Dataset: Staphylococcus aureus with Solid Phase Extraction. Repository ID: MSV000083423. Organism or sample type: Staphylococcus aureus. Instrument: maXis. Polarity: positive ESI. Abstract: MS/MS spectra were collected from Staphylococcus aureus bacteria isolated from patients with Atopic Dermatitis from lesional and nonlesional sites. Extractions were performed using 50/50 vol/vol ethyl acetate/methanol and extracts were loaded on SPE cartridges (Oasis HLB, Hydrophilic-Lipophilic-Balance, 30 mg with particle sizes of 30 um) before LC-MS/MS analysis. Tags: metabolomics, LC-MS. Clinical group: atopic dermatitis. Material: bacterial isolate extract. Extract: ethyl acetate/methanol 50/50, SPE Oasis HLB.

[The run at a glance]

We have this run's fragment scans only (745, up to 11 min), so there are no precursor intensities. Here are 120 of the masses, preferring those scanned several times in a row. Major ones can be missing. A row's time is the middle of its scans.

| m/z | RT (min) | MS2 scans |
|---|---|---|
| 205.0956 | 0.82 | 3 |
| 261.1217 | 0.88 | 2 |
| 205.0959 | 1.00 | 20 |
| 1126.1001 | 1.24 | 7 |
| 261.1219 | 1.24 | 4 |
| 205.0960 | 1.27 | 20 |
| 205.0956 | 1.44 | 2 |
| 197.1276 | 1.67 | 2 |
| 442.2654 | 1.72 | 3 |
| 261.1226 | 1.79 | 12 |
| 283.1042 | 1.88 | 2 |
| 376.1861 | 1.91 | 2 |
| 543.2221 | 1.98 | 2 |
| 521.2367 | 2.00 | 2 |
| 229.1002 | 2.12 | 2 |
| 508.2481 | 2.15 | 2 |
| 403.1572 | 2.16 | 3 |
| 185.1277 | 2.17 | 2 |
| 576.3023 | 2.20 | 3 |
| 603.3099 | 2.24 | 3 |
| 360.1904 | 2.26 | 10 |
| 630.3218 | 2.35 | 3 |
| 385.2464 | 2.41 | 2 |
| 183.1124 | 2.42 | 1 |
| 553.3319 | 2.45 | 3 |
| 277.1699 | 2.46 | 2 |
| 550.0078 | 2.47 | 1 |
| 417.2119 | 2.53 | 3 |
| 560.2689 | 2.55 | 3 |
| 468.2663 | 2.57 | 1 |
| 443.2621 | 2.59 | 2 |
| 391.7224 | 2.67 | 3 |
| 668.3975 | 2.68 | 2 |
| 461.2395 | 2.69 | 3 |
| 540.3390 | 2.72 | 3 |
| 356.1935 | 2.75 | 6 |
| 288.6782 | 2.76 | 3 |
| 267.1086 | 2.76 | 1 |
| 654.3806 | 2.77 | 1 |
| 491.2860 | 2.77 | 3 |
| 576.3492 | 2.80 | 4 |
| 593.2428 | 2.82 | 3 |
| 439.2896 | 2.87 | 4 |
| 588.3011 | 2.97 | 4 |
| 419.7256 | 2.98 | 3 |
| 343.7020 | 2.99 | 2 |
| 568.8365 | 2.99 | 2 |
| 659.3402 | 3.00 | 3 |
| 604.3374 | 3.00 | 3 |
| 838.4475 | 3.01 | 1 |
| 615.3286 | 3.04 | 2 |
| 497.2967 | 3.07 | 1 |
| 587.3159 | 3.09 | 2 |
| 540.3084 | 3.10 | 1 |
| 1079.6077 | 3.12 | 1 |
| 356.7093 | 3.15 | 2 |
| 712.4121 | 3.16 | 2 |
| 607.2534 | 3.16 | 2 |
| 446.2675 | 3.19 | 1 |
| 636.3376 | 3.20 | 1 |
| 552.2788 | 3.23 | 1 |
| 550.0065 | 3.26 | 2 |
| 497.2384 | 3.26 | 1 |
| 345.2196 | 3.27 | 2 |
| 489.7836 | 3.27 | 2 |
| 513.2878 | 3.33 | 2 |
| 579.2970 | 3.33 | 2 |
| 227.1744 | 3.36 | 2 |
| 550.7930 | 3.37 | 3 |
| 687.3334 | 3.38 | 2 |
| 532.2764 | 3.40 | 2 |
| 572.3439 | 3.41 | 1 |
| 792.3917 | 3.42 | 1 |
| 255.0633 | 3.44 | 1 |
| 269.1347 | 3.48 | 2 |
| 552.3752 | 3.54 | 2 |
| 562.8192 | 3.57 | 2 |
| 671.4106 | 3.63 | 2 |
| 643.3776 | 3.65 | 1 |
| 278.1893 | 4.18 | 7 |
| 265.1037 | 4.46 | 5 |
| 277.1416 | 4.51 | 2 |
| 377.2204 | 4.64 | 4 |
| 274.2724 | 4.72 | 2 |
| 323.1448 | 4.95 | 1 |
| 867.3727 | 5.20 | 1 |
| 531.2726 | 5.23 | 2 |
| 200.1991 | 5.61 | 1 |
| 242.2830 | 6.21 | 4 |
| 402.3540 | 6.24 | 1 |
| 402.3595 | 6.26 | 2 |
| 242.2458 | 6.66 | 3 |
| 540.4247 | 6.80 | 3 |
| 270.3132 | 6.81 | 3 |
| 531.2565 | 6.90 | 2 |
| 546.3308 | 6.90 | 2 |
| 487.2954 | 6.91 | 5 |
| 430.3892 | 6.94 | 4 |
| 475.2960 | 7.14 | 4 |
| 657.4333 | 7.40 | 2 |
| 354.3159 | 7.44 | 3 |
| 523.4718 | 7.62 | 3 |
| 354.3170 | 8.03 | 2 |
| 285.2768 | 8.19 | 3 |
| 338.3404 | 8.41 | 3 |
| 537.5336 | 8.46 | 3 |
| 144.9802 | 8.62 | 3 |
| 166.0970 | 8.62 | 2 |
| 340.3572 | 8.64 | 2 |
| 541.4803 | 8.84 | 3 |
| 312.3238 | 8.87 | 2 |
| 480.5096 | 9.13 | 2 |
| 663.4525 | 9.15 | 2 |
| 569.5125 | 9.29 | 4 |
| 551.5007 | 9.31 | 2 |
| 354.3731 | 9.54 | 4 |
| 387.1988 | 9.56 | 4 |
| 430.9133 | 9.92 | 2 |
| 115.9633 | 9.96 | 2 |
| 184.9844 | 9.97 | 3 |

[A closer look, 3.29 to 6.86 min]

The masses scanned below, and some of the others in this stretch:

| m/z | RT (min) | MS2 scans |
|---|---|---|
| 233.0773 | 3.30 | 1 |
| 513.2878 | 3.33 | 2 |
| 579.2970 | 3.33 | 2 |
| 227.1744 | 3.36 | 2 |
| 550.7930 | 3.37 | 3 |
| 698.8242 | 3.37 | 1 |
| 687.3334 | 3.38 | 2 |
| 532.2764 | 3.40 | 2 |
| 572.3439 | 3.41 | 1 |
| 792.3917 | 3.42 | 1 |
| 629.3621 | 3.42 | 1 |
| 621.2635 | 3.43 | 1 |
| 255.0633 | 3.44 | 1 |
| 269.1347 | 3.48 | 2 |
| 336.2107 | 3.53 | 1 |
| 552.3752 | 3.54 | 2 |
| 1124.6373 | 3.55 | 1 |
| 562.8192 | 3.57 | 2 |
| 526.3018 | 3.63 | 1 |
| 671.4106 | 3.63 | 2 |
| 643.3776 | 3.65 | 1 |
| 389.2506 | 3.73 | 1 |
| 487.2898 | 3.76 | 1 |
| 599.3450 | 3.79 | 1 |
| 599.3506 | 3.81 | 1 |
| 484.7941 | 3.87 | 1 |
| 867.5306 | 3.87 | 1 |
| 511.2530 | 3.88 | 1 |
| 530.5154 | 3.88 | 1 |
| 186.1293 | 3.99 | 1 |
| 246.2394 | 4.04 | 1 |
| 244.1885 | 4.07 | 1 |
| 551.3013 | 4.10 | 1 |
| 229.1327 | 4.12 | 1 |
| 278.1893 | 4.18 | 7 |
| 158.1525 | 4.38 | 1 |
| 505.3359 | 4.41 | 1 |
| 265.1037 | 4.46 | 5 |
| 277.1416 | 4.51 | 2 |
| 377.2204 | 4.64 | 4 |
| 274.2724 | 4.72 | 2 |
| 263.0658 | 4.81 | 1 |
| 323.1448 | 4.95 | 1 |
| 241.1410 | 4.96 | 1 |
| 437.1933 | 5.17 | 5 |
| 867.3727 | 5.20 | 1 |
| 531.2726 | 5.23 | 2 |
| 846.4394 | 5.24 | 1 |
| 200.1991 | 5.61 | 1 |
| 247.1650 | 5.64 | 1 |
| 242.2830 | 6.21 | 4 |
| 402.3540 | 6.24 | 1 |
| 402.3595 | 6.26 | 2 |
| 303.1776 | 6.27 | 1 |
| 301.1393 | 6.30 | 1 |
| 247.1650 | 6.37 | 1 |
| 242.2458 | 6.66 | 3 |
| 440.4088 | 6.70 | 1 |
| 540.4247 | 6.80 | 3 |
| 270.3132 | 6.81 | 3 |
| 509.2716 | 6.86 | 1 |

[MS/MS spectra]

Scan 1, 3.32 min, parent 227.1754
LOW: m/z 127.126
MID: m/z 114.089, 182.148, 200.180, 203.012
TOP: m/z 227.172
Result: Composition C12H23N2O2+; not identified further. A better scan would help confirm this.

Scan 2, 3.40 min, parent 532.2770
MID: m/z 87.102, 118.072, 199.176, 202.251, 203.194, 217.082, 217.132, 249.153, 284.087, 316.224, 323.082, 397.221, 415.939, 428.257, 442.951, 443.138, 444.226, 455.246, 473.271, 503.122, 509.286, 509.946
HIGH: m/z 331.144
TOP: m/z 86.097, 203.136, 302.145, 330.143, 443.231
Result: Tentative composition C26H38N5O7+. Confidence 0.51.
Fragment ions: 86.097 = C5H12N+; 217.082 = C8H13N2O5+; 217.132 = C13H17N2O+; 249.153 = C9H21N4O4+; 284.087 = C11H14N3O6+; 302.145 = C11H20N5O5+; 428.257 = C24H34N3O4+ loss of C2H4N2O3; 444.226 = C22H30N5O5+ loss of C4H8O2; 455.246 = C21H35N4O7+ loss of C5H3N; 473.271 = C25H37N4O5+ loss of CHNO2

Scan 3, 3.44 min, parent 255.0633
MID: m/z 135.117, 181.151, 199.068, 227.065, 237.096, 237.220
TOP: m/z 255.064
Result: Composition C15H11O4+; not identified further. A better scan would help confirm this.

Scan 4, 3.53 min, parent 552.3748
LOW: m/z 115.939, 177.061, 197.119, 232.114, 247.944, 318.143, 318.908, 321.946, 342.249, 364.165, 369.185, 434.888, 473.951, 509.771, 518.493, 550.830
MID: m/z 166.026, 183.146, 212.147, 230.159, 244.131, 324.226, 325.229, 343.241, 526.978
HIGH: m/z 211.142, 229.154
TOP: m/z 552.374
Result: Likely formula C28H49N5O6 ([M+H]+, ion C28H50N5O6+). Confidence 0.88. Likely class: Carboxylic acids and derivatives. A better scan would help confirm this.
Fragment ions: 177.061 = C4H9N4O4+; 211.142 = C11H19N2O2+; 229.154 = C11H21N2O3+; 318.143 = C11H20N5O6+; 552.374 = C28H50N5O6+ precursor
Candidates for C28H49N5O6 [M+H]+, with the chance of each: 13% CCC(C)C(N)C(=O)N1CCCC1C(=O)NC(C(=O)N1CCCC1C(=O)NC(C(=O)O)C(C)CC)C(C)CC (in silico); 4% CC(C)CC(N)C(=O)N1CCCC1C(=O)NC(CC(C)C)C(=O)N1CCCC1C(=O)NC(CC(C)C)C(=O)O; 83% none of these

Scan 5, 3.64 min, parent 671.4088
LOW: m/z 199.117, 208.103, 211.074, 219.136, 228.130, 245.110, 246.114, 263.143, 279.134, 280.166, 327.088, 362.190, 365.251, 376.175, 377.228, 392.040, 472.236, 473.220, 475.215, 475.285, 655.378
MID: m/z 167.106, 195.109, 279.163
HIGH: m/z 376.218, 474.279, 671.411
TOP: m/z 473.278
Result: Tentatively CC(C)CC(NC(=O)C(Cc1ccccc1)NC(=O)C1CCCN1C(=O)C1CCCN1C(=O)C(NC(=O)C(N)C(C)C)C(C)C)C(=O)O or a related isomer (C35H54N6O7, [M+H]+). Confidence 0.53. Likely class: Polypeptides. A better scan would help confirm this.
Fragment ions: 167.106 = C10H15O2+; 195.109 = C5H15N4O4+; 208.103 = C5H14N5O4+; 279.163 = C10H23N4O5+; 473.278 = C25H37N4O5+ loss of C10H18N2O2; 671.411 = C35H55N6O7+ precursor

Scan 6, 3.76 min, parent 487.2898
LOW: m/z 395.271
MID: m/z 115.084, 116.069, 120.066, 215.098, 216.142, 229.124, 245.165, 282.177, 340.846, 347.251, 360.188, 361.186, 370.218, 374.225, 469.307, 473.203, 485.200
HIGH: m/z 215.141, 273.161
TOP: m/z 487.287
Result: Likely formula C26H38N4O5 ([M+H]+, ion C26H39N4O5+). A better scan would help confirm this. Confidence 0.72.
Fragment ions: 116.069 = C5H10NO2+; 120.066 = C4H10NO3+; 245.165 = C15H21N2O+; 273.161 = C16H21N2O2+; 360.188 = C19H26N3O4+ loss of C7H13NO; 374.225 = C24H28N3O+; 395.271 = C25H35N2O2+ loss of CH4N2O3; 487.287 = C26H39N4O5+ precursor

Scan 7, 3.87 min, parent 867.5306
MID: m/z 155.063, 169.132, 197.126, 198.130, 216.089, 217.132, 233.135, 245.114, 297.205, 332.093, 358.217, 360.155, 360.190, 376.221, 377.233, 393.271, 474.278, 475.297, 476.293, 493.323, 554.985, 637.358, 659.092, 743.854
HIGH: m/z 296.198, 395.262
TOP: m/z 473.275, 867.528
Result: Likely formula C45H70N8O9 ([M+H]+, ion C45H71N8O9+). A better scan would help confirm this. Confidence 0.74.
Fragment ions: 217.132 = C13H17N2O+; 233.135 = C7H17N6O3+; 867.528 = C45H71N8O9+ precursor

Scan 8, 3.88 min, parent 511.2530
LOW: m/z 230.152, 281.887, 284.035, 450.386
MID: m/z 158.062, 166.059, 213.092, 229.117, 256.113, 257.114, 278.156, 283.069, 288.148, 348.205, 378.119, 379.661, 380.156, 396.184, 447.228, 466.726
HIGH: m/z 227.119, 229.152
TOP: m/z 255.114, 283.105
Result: Tentative composition C27H35N4O6+. Confidence 0.64.
Fragment ions: 166.059 = C7H8N3O2+; 213.092 = C14H13O2+; 227.119 = C14H15N2O+; 229.117 = C10H17N2O4+; 229.152 = C11H21N2O3+; 256.113 = C19H14N+; 278.156 = C12H24NO6+; 288.148 = C19H18N3+; 348.205 = C22H26N3O+ loss of C5H9NO5; 380.156 = C21H22N3O4+ loss of C6H13NO2

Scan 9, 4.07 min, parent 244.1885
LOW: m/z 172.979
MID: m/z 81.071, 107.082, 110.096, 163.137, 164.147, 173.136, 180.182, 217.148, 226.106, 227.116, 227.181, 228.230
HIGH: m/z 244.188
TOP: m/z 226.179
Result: Tentatively N-Undecanoylglycine, CCCCCCCCCCC(=O)NCC(=O)O or a related isomer (C13H25NO3, [M+H]+). Confidence 0.52.
Fragment ions: 81.071 = C6H9+ loss of C7H17NO3; 110.096 = C7H12N+ loss of C6H14O3; 226.179 = C13H24NO2+ loss of H2O; 244.188 = C13H26NO3+ precursor

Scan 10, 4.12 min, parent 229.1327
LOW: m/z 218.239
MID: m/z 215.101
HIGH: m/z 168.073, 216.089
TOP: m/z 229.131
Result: Tentative composition C14H17N2O+. A better scan would help confirm this.

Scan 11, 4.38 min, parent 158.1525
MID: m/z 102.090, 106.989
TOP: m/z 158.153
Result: Likely formula C9H19NO ([M+H]+, ion C9H20NO+). A better scan would help confirm this. Confidence 0.73.
Fragment ions: 102.090 = C5H12NO+ loss of C4H8; 158.153 = C9H20NO+ precursor

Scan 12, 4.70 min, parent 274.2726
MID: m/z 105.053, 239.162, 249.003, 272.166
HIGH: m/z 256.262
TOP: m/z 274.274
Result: Tentative composition C16H36NO2+.

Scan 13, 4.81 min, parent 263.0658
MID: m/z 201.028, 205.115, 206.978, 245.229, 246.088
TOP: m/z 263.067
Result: Composition C15H12NaO3+; not identified further. This ion alone may not settle the call.

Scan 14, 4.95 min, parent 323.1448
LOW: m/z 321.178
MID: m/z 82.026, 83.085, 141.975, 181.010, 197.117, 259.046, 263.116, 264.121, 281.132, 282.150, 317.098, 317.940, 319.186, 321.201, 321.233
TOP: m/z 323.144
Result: Tentative composition C15H24NaO6+. A better scan would help confirm this.

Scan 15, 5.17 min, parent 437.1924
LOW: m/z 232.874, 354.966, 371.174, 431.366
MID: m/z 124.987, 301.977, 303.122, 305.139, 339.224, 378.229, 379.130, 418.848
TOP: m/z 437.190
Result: Tentative composition C24H30NaO6+. This ion alone may not settle the call.

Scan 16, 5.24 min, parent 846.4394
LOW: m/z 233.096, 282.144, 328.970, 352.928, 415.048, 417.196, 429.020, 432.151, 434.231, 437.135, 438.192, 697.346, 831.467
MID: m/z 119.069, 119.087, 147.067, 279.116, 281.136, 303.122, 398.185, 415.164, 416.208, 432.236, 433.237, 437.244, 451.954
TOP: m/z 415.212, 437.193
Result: Tentative composition C48H64NO12+. This ion alone may not settle the call. Confidence 0.66.
Fragment ions: 119.069 = C5H11O3+; 119.087 = C9H11+; 279.116 = C22H15+; 281.136 = C15H21O5+; 303.122 = C17H19O5+; 415.164 = C30H23O2+; 432.236 = C24H34NO6+; 434.231 = C27H32NO4+; 437.244 = C31H33O2+

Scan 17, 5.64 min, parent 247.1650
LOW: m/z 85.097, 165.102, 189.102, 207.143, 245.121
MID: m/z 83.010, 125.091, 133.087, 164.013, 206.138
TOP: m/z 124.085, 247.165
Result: Tentative composition C12H19N6+. Confidence 0.85.
Fragment ions: 124.085 = C6H10N3+ loss of C6H9N3; 206.138 = C10H16N5+ loss of C2H3N; 247.165 = C12H19N6+ precursor

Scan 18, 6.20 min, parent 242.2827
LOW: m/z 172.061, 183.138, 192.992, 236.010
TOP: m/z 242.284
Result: Tentative composition C16H36N+.

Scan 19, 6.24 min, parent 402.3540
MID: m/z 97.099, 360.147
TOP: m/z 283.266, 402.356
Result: Composition C23H48NO4+; not identified further. A better scan would help confirm this.

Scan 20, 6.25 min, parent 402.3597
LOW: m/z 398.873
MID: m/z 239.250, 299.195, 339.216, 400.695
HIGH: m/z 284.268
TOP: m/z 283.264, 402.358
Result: Tentatively 2-hexadecanoyloxyethyl-bis(2-hydroxyethyl)-methylazanium, CCCCCCCCCCCCCCCC(=O)OCC[N+](C)(CCO)CCO or a related isomer (C23H48NO4, [M]+). A better scan would help confirm this. Confidence 0.64.
Fragment ions: 283.264 = C18H35O2+ loss of C5H13NO2; 402.358 = C23H48NO4+ precursor

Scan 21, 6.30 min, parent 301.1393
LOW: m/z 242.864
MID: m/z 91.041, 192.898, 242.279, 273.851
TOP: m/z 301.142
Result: Tentative composition C16H22NaO4+. A better scan would help confirm this.

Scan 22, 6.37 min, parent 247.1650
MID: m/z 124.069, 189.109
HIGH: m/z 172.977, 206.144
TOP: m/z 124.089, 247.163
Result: Tentative composition C12H19N6+. A better scan would help confirm this. Some main peaks are unassigned, so the spectrum may be mixed.

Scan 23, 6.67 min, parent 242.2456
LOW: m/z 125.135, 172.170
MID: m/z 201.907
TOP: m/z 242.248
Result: Tentative composition C15H32NO+. A better scan would help confirm this.

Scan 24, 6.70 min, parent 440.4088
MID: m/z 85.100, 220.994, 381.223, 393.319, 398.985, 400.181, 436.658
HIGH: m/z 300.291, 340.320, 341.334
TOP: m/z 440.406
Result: Tentative composition C27H54NO3+.

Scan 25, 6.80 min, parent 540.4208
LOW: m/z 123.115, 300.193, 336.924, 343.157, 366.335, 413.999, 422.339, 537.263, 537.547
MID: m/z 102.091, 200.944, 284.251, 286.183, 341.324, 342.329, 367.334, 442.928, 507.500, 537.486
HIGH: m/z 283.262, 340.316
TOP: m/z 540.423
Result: Tentative composition C31H58NO6+. A better scan would help confirm this. Confidence 0.71.
Fragment ions: 102.091 = C5H12NO+; 123.115 = C9H15+; 283.262 = C18H35O2+; 340.316 = C21H42NO2+; 366.335 = C23H44NO2+ loss of C8H14O4; 422.339 = C29H44NO+; 540.423 = C31H58NO6+ precursor

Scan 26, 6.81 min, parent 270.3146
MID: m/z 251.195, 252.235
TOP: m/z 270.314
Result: Tentative composition C18H40N+. A better scan would help confirm this.

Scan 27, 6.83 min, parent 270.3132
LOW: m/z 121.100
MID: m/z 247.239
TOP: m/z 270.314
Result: Tentative composition C18H40N+. A better scan would help confirm this.

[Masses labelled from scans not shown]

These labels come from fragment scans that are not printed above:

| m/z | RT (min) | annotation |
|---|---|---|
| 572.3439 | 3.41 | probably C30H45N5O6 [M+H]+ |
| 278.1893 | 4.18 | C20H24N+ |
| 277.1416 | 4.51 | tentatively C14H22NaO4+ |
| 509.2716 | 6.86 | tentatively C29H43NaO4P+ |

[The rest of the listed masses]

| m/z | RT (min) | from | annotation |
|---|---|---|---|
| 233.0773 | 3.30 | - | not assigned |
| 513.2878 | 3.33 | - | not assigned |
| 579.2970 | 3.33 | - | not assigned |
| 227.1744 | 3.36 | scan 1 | probably C12H23N2O2+ |
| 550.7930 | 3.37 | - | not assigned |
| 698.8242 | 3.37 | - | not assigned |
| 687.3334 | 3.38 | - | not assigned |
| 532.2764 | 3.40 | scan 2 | tentatively C26H38N5O7+ |
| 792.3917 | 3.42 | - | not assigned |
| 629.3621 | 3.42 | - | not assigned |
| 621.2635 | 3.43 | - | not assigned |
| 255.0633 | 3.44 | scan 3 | probably C15H11O4+ |
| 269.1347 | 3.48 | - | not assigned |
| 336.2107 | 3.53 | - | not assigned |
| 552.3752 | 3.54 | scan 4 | probably C28H49N5O6 [M+H]+ |
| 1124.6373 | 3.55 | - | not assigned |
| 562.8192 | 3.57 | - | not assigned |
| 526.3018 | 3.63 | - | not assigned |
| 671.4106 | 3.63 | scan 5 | tentatively CC(C)CC(NC(=O)C(Cc1ccccc1)NC(=O)C1CCCN1C(=O)C1CCCN1C(=O)C(NC(=O)C(N)C(C)C)C(C)C)C(=O)O or an isomer, C35H54N6O7 [M+H]+ |
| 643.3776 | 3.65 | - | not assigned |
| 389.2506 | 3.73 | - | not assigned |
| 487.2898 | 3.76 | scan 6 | probably C26H38N4O5 [M+H]+ |
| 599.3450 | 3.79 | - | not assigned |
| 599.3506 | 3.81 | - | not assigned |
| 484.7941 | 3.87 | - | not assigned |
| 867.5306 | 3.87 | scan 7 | probably C45H70N8O9 [M+H]+ |
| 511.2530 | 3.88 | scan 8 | tentatively C27H35N4O6+ |
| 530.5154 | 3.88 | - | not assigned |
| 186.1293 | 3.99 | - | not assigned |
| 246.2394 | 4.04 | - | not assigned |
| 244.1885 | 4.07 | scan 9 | tentatively N-Undecanoylglycine or an isomer, C13H25NO3 [M+H]+ |
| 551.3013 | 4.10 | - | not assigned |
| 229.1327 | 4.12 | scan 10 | tentatively C14H17N2O+ |
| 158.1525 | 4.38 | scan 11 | probably C9H19NO [M+H]+ |
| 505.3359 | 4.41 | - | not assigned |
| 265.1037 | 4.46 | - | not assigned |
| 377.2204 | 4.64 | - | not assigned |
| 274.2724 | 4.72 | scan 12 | tentatively C16H36NO2+ |
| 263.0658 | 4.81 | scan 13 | probably C15H12NaO3+ |
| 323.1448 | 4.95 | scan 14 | tentatively C15H24NaO6+ |
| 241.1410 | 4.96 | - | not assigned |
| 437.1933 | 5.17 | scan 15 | tentatively C24H30NaO6+ |
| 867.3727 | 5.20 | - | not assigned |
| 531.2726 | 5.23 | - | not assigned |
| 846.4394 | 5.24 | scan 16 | tentatively C48H64NO12+ |
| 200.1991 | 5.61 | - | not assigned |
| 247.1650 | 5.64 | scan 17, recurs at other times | tentatively C12H19N6+ (perhaps background, or a peak's tail) |
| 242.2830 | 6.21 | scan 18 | tentatively C16H36N+ |
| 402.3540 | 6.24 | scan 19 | probably C23H48NO4+ |
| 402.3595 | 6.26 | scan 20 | tentatively 2-hexadecanoyloxyethyl-bis(2-hydroxyethyl)-methylazanium or an isomer, C23H48NO4 [M]+, usually a lab contaminant |
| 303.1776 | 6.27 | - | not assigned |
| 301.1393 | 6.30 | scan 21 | tentatively C16H22NaO4+ |
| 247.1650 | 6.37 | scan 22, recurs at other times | tentatively C12H19N6+ (the spectrum may be mixed) (perhaps background, or a peak's tail) |
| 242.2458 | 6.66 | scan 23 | tentatively C15H32NO+ |
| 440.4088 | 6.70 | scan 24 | tentatively C27H54NO3+ |
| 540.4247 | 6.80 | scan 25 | tentatively C31H58NO6+ |
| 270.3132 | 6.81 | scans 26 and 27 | tentatively C18H40N+ |